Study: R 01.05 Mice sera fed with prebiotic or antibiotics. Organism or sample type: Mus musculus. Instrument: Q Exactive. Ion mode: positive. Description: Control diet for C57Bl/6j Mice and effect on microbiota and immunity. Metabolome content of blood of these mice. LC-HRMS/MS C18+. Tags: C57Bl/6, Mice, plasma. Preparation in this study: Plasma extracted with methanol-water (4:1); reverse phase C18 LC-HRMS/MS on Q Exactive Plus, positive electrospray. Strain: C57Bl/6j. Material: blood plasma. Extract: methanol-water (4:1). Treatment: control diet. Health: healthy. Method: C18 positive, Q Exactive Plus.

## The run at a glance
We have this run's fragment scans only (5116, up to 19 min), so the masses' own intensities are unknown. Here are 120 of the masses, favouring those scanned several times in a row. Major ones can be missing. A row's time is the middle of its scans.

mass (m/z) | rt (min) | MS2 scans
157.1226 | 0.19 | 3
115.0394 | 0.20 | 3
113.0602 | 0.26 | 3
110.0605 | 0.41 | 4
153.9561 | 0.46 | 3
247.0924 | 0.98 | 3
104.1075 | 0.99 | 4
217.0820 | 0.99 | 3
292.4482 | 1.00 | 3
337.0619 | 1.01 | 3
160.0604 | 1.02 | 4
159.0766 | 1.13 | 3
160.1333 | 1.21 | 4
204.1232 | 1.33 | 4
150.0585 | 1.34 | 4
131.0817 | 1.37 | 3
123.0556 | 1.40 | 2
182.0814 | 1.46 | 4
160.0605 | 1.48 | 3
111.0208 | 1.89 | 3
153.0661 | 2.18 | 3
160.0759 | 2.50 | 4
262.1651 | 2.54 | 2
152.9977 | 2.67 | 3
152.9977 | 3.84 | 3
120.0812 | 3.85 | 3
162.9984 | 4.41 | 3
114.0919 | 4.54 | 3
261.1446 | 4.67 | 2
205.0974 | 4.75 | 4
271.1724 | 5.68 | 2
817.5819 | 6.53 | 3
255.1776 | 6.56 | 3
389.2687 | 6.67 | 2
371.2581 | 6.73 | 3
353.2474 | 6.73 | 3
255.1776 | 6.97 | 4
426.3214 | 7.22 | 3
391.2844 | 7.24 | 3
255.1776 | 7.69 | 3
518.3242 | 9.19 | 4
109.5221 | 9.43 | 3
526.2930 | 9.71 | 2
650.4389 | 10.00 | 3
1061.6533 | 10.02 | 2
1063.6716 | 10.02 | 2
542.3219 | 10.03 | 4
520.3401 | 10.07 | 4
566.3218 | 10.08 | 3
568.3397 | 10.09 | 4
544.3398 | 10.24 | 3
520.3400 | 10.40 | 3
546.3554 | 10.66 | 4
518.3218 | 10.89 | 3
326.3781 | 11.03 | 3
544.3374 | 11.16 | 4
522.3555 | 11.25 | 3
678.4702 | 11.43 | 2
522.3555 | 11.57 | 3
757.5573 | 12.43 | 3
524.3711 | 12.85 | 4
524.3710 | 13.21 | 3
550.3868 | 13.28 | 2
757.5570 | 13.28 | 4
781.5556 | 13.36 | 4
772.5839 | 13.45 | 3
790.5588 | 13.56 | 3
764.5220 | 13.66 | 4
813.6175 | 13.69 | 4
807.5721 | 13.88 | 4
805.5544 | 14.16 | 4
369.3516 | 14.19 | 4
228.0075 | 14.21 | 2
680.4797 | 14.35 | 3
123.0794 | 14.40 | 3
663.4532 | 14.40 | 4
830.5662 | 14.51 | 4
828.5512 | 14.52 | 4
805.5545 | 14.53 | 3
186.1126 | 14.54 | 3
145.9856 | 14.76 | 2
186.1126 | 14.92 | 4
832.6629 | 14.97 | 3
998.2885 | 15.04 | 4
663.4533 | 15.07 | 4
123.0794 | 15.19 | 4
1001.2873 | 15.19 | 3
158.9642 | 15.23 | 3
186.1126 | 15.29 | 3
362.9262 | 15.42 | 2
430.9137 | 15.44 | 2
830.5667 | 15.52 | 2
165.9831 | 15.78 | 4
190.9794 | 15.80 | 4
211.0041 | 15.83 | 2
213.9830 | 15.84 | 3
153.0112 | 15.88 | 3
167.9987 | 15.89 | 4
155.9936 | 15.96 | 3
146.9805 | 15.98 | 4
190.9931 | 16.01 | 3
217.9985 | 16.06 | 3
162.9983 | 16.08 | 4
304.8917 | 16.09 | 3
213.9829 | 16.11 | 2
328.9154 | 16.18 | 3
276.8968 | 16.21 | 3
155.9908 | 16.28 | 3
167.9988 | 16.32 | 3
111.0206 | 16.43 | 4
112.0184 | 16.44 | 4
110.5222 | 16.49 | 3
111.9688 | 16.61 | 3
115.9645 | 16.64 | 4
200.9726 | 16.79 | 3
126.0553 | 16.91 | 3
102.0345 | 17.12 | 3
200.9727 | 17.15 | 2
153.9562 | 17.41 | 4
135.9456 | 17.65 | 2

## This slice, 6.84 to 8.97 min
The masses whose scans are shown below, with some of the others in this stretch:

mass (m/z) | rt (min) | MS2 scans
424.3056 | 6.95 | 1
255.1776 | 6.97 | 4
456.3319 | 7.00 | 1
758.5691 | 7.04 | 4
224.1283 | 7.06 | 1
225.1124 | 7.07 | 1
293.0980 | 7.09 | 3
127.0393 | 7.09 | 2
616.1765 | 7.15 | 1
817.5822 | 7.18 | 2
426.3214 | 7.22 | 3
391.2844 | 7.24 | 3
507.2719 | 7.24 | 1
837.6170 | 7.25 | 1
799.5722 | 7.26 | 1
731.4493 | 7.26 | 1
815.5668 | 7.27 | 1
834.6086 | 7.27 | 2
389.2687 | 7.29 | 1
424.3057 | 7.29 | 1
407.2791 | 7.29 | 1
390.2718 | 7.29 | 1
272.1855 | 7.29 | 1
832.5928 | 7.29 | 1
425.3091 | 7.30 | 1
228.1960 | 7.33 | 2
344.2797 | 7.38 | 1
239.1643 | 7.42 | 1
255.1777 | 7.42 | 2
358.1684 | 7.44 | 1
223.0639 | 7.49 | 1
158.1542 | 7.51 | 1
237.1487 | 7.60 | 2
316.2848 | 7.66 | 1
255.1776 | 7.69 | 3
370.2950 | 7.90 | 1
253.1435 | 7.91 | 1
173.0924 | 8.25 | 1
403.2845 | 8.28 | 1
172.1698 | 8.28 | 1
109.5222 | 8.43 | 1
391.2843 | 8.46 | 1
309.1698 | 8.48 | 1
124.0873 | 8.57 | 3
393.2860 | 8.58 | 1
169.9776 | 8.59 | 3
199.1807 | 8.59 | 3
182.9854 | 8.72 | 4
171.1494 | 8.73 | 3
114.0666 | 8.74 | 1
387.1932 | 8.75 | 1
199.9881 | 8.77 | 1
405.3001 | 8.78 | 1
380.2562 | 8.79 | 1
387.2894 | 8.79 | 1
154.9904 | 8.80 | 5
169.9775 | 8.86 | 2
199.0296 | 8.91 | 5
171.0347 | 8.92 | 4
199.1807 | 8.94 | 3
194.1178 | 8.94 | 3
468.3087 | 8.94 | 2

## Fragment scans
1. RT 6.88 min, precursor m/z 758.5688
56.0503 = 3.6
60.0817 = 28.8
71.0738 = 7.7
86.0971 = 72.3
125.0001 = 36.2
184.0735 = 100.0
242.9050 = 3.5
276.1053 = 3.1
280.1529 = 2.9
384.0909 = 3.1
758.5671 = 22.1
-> Lipid: PC 34:2 (C42H80NO8P, [M+H]+).
Peak assignments:
  758.5671 = precursor
  184.0735 = C5H15NO4P+
  125.0001 = C2H6O4P+
  86.0971 = C5H12N+
  60.0817 = C3H10N+

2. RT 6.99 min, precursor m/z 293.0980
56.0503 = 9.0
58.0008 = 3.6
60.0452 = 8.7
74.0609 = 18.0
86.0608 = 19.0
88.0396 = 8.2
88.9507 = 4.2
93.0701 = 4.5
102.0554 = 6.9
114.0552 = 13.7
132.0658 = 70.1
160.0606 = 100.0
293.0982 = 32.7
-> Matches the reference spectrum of EDTA. Formula C10H16N2O8, ion [M+H]+, structure O=C(O)CN(CCN(CC(=O)O)CC(=O)O)CC(=O)O.
Peak assignments:
  293.0982 = precursor
  160.0606 = C6H10NO4+ (*CCN(CC(=O)O)CC(=O)O)
  132.0658 = C5H10NO3+ (C5H7NO5 lost)
  114.0552 = C5H8NO2+ (C5H9NO6 lost)
  102.0554 = C4H8NO2+ (C6H9NO6 lost)
  88.0396 = C3H6NO2+
  86.0608 = C4H8NO+
  74.0609 = C3H8NO+
  60.0452 = C2H6NO+
  56.0503 = C3H6N+

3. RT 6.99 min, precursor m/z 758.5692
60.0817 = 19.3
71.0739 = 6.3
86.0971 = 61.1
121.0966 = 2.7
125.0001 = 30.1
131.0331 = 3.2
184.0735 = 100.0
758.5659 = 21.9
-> PC 34:2, C42H80NO8P, [M+H]+; phosphatidylcholine by its class-specific fragments.
Peak assignments:
  758.5659 = precursor
  184.0735 = C5H15NO4P+
  125.0001 = C2H6O4P+
  86.0971 = C5H12N+
  60.0817 = C3H10N+

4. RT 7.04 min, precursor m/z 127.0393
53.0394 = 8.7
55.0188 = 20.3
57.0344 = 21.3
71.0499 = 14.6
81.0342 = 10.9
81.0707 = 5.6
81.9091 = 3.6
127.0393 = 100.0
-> Composition C6H7O3+; not identified further. Confidence 1.00.
Peak assignments:
  127.0393 = precursor
  81.0342 = C5H5O+ (CH2O2 lost)
  71.0499 = C4H7O+ (C2O2 lost)
  57.0344 = C3H5O+ (C3H2O2 lost)
  55.0188 = C3H3O+ (C3H4O2 lost)
  53.0394 = C4H5+ (C2H2O3 lost)

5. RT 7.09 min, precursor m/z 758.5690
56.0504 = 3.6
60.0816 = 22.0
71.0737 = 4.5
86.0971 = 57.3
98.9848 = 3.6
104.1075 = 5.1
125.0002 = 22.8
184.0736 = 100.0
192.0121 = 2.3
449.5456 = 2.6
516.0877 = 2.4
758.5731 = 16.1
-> Level 3: PC 34:2 | C42H80NO8P | [M+H]+. Sum composition; the individual chains are not resolved.
Peak assignments:
  758.5731 = precursor
  184.0736 = C5H15NO4P+
  125.0002 = C2H6O4P+
  104.1075 = C5H14NO+
  86.0971 = C5H12N+
  60.0816 = C3H10N+

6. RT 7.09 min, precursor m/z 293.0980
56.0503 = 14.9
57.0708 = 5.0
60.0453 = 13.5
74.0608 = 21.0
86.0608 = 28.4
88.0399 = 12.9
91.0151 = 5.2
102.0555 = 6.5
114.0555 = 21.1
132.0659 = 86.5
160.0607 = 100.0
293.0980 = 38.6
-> [M+H]+ of EDTA (C10H16N2O8); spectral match. O=C(O)CN(CCN(CC(=O)O)CC(=O)O)CC(=O)O.
Peak assignments:
  293.0980 = precursor
  160.0607 = C6H10NO4+ (*CCN(CC(=O)O)CC(=O)O)
  132.0659 = C5H10NO3+ (C5H7NO5 lost)
  114.0555 = C5H8NO2+ (C5H9NO6 lost)
  102.0555 = C4H8NO2+ (C6H9NO6 lost)
  88.0399 = C3H6NO2+
  86.0608 = C4H8NO+
  74.0608 = C3H8NO+
  60.0453 = C2H6NO+
  56.0503 = C3H6N+

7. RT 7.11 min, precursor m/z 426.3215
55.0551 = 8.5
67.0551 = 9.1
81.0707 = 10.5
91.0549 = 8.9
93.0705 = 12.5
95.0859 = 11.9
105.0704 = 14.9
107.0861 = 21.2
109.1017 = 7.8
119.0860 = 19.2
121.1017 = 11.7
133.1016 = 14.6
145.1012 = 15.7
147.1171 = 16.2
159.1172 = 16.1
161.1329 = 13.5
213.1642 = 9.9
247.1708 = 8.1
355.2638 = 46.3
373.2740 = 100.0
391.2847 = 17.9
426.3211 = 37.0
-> Neutral formula C24H40O5 ([M+NH4]+); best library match cholic acid, SMILES CC(CCC(=O)O)C1CCC2C3C(O)CC4CC(O)CCC4(C)C3CC(O)C12C.
Peak assignments:
  426.3211 = precursor
  391.2847 = C24H39O4+ (H2O + NH3 lost)
  373.2740 = C24H37O3+ (2 H2O + NH3 lost)
  355.2638 = C24H35O2+
  213.1642 = C16H21+
  161.1329 = C12H17+
  159.1172 = C12H15+
  147.1171 = C11H15+
  145.1012 = C11H13+
  133.1016 = C10H13+
  121.1017 = C9H13+
  119.0860 = C9H11+
  109.1017 = C8H13+
  107.0861 = C8H11+
  105.0704 = C8H9+
  95.0859 = C7H11+
  93.0705 = C7H9+
  91.0549 = C7H7+
  81.0707 = C6H9+
  67.0551 = C5H7+
  55.0551 = C4H7+

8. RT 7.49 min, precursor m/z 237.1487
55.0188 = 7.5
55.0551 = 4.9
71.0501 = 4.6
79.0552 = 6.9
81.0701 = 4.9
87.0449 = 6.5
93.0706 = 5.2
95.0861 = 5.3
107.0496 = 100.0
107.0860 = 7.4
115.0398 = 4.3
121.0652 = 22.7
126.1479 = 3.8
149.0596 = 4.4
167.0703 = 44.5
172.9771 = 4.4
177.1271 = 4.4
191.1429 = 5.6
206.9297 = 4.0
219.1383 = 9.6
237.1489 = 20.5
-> Composition C14H21O3+; not identified further. Confidence 1.00.
Candidates for C14H20O3 [M+H]+, with the chance of each:
  pentyl 3-(4-hydroxyphenyl)propanoate, CCCCCOC(=O)CCc1ccc(O)cc1 0.06
  3-[4-hydroxy-3-(3-methylbutyl)phenyl]propanoic acid, CC(C)CCc1cc(CCC(=O)O)ccc1O 0.03
  2-methylbutyl 3-(4-hydroxyphenyl)propanoate, CCC(C)COC(=O)CCc1ccc(O)cc1 0.03
  none of these 0.88
Peak assignments:
  237.1489 = precursor
  219.1383 = C14H19O2+ (H2O lost)
  191.1429 = C13H19O+ (CH2O2 lost)
  167.0703 = C9H11O3+ (C5H10 lost)
  149.0596 = C9H9O2+ (C5H12O lost)
  121.0652 = C8H9O+ (C6H12O2 lost)
  115.0398 = C5H7O3+ (C9H14 lost)
  107.0860 = C8H11+ (C6H10O3 lost)
  107.0496 = C7H7O+ (C7H14O2 lost)
  95.0861 = C7H11+ (C7H10O3 lost)
  93.0706 = C7H9+ (C7H12O3 lost)
  87.0449 = C4H7O2+ (C10H14O lost)
  81.0701 = C6H9+ (C8H12O3 lost)
  79.0552 = C6H7+ (C8H14O3 lost)
  71.0501 = C4H7O+ (C10H14O2 lost)
  55.0551 = C4H7+ (C10H14O3 lost)
  55.0188 = C3H3O+ (C11H18O2 lost)

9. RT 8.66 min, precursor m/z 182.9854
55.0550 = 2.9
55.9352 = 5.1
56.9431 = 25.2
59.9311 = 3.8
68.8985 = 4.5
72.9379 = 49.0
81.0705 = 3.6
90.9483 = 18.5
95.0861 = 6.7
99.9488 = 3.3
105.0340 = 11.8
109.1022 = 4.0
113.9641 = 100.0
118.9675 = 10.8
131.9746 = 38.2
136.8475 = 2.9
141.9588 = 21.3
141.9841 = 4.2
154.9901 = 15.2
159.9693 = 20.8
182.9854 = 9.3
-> Likely inorganic or metal-containing ion. Confidence 0.80.

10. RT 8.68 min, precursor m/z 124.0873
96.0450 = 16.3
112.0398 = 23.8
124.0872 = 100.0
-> Ion formula probably C6H10N3+.

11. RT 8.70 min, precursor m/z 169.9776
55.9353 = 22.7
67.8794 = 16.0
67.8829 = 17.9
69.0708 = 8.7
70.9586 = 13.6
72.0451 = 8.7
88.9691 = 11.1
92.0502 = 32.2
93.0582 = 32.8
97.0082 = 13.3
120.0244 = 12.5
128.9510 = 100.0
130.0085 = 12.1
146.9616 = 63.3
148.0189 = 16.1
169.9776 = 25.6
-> Likely inorganic or metal-containing ion. Confidence 0.80.

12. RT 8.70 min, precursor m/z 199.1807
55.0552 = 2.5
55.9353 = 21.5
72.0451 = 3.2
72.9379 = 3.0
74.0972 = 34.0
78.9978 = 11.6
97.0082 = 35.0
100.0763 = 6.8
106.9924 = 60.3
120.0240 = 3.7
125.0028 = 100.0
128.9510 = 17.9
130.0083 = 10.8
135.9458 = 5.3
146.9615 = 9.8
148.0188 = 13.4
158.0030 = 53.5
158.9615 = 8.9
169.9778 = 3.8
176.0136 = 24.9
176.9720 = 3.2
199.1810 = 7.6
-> Ion formula probably C11H23N2O+. Much of the strong signal is not assigned to this ion.

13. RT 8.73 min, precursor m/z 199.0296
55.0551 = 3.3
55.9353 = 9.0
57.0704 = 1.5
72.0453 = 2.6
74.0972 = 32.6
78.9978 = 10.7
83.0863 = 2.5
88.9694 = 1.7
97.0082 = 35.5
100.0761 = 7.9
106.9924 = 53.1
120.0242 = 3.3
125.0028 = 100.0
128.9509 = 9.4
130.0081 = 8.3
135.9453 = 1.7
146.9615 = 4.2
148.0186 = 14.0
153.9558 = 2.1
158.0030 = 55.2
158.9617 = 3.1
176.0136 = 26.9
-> Not annotated.

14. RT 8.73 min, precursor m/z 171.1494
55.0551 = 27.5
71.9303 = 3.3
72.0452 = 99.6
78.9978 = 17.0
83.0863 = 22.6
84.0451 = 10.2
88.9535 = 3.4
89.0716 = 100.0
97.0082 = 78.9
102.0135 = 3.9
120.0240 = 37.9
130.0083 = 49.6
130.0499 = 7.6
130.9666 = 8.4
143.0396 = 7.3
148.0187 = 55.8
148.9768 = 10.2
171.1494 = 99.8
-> Ion C9H19N2O+, likely [M+H]+ of C9H18N2O; structure open. Confidence 0.79.
Candidates for C9H18N2O [M+H]+, with the chance of each:
  3-Cyclohexyl-1,1-dimethylurea, CN(C)C(=O)NC1CCCCC1 0.43
  none of these 0.57
Peak assignments:
  171.1494 = precursor
  89.0716 = C3H9N2O+ (C6H10 lost)
  84.0451 = C4H6NO+ (C5H13N lost)
  83.0863 = C6H11+ (C3H8N2O lost)
  72.0452 = C3H6NO+ (C6H13N lost)
  55.0551 = C4H7+ (C5H12N2O lost)

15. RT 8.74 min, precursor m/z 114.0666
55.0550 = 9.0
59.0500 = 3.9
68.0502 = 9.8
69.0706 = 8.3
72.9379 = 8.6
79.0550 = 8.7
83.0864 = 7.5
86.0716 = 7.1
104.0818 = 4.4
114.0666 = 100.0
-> Composition C4H8N3O+; not identified further.

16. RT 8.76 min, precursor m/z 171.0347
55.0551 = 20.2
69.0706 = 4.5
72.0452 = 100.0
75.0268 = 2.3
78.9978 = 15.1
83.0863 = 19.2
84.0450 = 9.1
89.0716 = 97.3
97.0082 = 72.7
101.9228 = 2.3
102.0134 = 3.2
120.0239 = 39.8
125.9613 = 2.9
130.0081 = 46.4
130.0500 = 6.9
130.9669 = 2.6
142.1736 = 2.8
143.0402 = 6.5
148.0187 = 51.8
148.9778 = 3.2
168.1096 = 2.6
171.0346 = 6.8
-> Fragments with one fitting formula: 84.0450 C4H6NO+.

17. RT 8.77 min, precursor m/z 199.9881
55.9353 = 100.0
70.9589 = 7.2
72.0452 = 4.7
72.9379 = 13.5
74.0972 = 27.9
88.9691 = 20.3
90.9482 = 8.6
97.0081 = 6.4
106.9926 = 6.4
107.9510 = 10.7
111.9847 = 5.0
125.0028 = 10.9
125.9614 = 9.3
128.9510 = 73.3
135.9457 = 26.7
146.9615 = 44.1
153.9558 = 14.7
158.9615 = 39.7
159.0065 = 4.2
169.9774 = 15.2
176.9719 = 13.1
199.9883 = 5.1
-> Likely inorganic or metal-containing ion. Confidence 0.80.

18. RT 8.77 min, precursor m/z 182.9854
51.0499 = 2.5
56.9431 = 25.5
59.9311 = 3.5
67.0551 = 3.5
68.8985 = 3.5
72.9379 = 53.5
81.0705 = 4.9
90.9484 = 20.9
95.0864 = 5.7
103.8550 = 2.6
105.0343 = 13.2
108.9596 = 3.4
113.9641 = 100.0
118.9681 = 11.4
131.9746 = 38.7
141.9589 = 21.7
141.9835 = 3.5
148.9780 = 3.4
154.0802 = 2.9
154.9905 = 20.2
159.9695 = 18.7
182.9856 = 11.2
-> Likely inorganic or metal-containing ion. Confidence 0.80.

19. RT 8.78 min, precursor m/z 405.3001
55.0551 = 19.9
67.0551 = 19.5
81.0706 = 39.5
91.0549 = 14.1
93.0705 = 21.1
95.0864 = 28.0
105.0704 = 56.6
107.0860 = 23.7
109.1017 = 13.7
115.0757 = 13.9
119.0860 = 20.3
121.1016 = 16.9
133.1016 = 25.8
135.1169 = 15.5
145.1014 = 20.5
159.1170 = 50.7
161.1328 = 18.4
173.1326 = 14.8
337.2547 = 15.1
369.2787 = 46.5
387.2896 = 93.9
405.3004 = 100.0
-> Composition C25H41O4+; not identified further. Confidence 1.00. Class: Steroids and steroid derivatives.
Peak assignments:
  405.3004 = precursor
  337.2547 = C24H33O+
  173.1326 = C13H17+
  161.1328 = C12H17+
  159.1170 = C12H15+
  145.1014 = C11H13+
  135.1169 = C10H15+
  133.1016 = C10H13+
  121.1016 = C9H13+
  119.0860 = C9H11+
  115.0757 = C6H11O2+
  109.1017 = C8H13+
  107.0860 = C8H11+
  105.0704 = C8H9+
  95.0864 = C7H11+
  93.0705 = C7H9+
  91.0549 = C7H7+
  81.0706 = C6H9+
  67.0551 = C5H7+
  55.0551 = C4H7+

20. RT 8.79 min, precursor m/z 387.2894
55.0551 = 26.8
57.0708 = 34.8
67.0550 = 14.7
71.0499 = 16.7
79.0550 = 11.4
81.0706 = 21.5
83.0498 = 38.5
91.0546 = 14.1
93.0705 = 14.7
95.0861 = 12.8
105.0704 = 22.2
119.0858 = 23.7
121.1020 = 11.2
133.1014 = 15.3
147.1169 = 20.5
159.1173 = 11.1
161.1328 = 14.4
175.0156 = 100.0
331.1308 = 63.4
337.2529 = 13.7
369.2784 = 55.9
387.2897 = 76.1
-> Ion formula probably C25H39O3+. Confidence 0.83.
Peak assignments:
  387.2897 = precursor
  337.2529 = C24H33O+
  161.1328 = C12H17+
  159.1173 = C12H15+
  147.1169 = C11H15+
  133.1014 = C10H13+
  121.1020 = C9H13+
  119.0858 = C9H11+
  105.0704 = C8H9+
  95.0861 = C7H11+
  93.0705 = C7H9+
  91.0546 = C7H7+
  83.0498 = C5H7O+
  81.0706 = C6H9+
  79.0550 = C6H7+
  71.0499 = C4H7O+
  67.0550 = C5H7+
  57.0708 = C4H9+
  55.0551 = C4H7+

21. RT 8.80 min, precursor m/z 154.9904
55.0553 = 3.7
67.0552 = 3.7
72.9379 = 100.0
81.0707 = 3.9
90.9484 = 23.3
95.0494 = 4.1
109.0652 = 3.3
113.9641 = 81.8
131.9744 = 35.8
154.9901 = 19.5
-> Likely inorganic or metal-containing ion. Confidence 0.80.

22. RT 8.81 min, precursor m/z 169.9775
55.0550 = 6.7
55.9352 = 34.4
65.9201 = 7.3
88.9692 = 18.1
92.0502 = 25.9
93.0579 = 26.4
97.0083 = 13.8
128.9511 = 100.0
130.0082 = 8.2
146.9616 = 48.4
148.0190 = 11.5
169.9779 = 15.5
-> Likely inorganic or metal-containing ion. Confidence 0.80.

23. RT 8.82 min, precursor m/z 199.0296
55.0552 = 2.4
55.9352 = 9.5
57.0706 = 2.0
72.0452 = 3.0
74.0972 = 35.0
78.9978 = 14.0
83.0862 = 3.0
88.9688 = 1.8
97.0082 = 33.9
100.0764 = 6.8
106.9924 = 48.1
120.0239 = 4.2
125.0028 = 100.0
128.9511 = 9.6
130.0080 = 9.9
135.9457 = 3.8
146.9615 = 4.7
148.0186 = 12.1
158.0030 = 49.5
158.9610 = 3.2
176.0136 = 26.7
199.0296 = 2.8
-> Unknown.

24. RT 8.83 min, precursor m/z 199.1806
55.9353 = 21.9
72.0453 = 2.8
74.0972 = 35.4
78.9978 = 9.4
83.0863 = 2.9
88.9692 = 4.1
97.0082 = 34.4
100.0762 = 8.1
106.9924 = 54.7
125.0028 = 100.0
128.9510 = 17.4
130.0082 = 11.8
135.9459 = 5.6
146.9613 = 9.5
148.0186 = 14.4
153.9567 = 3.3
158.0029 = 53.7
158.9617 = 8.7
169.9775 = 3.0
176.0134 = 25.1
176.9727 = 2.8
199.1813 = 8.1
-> Ion formula probably C11H23N2O+. This scan alone may not settle the call. Much of the strong signal is not assigned to this ion.

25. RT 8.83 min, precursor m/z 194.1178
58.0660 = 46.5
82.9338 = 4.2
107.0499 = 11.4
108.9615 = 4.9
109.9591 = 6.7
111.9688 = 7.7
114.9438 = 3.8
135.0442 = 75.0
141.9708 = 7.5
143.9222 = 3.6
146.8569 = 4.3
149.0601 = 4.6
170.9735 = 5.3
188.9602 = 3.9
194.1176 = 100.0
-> Ion formula probably C11H16NO2+. The call may need more than this one scan. Confidence 0.77.
Candidates for C11H15NO2 [M+H]+, with the chance of each:
  Butyl 4-aminobenzoate, CCCCOC(=O)c1ccc(N)cc1 0.19
  none of these 0.81
Peak assignments:
  194.1176 = precursor
  149.0601 = C9H9O2+ (C2H7N lost)
  135.0442 = C8H7O2+ (C3H9N lost)
  107.0499 = C7H7O+ (C4H9NO lost)
  58.0660 = C3H8N+ (C8H8O2 lost)

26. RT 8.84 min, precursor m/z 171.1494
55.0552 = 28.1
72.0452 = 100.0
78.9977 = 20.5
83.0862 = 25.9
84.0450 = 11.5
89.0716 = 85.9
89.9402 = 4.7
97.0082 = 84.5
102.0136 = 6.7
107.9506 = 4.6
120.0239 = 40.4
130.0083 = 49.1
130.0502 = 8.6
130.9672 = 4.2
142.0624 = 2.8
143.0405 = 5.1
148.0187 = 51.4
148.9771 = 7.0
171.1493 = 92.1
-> Ion C9H19N2O+, likely [M+H]+ of C9H18N2O; structure open. Confidence 0.79.
Candidates for C9H18N2O [M+H]+, with the chance of each:
  3-Cyclohexyl-1,1-dimethylurea, CN(C)C(=O)NC1CCCCC1 0.43
  none of these 0.57
Peak assignments:
  171.1493 = precursor
  89.0716 = C3H9N2O+ (C6H10 lost)
  84.0450 = C4H6NO+ (C5H13N lost)
  83.0862 = C6H11+ (C3H8N2O lost)
  72.0452 = C3H6NO+ (C6H13N lost)
  55.0552 = C4H7+ (C5H12N2O lost)

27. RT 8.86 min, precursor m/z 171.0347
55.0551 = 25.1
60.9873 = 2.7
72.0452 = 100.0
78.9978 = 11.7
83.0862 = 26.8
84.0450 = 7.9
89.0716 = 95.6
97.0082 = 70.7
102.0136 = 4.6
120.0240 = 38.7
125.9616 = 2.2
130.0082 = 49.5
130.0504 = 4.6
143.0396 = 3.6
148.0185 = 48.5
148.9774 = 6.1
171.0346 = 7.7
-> Fragments with one fitting formula: 84.0450 C4H6NO+.

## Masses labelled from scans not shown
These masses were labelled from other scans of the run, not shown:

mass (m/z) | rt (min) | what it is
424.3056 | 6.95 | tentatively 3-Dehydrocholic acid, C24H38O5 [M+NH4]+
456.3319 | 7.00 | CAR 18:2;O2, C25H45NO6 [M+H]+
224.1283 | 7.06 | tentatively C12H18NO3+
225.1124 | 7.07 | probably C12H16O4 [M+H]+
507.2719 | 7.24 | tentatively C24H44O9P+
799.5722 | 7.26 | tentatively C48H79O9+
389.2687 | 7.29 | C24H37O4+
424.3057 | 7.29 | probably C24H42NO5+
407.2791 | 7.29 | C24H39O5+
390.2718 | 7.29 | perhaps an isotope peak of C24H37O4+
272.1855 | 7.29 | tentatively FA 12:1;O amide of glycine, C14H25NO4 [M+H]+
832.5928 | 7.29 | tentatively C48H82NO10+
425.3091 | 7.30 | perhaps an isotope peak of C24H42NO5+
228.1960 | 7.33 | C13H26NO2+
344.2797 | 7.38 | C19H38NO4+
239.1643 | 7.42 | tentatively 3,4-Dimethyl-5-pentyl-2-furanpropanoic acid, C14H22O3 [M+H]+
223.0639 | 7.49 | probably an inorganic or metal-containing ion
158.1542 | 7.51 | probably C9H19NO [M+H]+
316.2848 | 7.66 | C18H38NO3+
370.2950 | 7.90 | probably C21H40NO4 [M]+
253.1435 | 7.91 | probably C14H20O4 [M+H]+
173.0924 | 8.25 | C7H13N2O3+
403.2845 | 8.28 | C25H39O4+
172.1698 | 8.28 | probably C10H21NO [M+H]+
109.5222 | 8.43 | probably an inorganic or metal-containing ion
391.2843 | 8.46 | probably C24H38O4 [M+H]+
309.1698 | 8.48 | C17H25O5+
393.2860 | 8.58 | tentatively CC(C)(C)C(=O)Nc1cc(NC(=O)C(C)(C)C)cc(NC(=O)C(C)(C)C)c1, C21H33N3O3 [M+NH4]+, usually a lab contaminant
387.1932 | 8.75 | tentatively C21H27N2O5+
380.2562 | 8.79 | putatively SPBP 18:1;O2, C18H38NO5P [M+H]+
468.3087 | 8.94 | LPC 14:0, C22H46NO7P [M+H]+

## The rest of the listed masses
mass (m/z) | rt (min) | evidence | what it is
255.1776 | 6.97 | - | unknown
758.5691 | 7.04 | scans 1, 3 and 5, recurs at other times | PC 34:2, C42H80NO8P [M+H]+ (perhaps background, or a peak's tail)
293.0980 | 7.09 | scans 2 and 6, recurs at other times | putatively EDTA, C10H16N2O8 [M+H]+, usually a lab contaminant (perhaps background, or a peak's tail)
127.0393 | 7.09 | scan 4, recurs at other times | C6H7O3+ (perhaps background, or a peak's tail)
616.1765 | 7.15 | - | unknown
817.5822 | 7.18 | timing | probably [2M+H]+ of the molecule that gives 426.3214 (putatively cholic acid)
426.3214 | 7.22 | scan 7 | putatively cholic acid, C24H40O5 [M+NH4]+
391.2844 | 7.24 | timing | probably [M+H-H2O]+ of the molecule that gives 426.3214 (putatively cholic acid)
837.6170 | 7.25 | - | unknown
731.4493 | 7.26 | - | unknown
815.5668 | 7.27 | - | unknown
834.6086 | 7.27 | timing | probably [2M+NH4]+ of the molecule that gives 426.3214 (putatively cholic acid)
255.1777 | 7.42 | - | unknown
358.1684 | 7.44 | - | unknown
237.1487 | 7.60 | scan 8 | C14H21O3+
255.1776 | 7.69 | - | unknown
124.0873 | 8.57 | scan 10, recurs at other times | tentatively C6H10N3+ (perhaps background, or a peak's tail)
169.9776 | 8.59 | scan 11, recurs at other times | probably an inorganic or metal-containing ion (perhaps background, or a peak's tail)
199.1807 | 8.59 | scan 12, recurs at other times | tentatively C11H23N2O+ (the spectrum may be mixed) (perhaps background, or a peak's tail)
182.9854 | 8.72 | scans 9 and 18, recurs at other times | probably an inorganic or metal-containing ion (perhaps background, or a peak's tail)
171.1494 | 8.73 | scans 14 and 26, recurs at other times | probably C9H18N2O [M+H]+ (perhaps background, or a peak's tail)
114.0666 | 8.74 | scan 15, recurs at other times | probably C4H8N3O+ (perhaps background, or a peak's tail)
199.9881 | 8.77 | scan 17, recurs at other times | probably an inorganic or metal-containing ion (perhaps background, or a peak's tail)
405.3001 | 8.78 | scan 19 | C25H41O4+
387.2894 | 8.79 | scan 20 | tentatively C25H39O3+
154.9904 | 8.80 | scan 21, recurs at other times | probably an inorganic or metal-containing ion (perhaps background, or a peak's tail)
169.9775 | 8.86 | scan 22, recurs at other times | probably an inorganic or metal-containing ion (perhaps background, or a peak's tail)
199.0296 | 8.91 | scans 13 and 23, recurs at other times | unknown (perhaps background, or a peak's tail)
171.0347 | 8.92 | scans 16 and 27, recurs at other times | unknown (perhaps background, or a peak's tail)
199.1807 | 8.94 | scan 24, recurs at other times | tentatively C11H23N2O+ (the spectrum may be mixed) (perhaps background, or a peak's tail)
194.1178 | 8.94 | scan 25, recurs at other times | tentatively C11H16NO2+ (perhaps background, or a peak's tail)

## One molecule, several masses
- At 7.22 min, 4 masses probably come from one molecule, putatively cholic acid (C24H40O5): 426.3214 [M+NH4]+, 391.2844 [M+H-H2O]+, 817.5822 [2M+H]+ and 834.6086 [2M+NH4]+.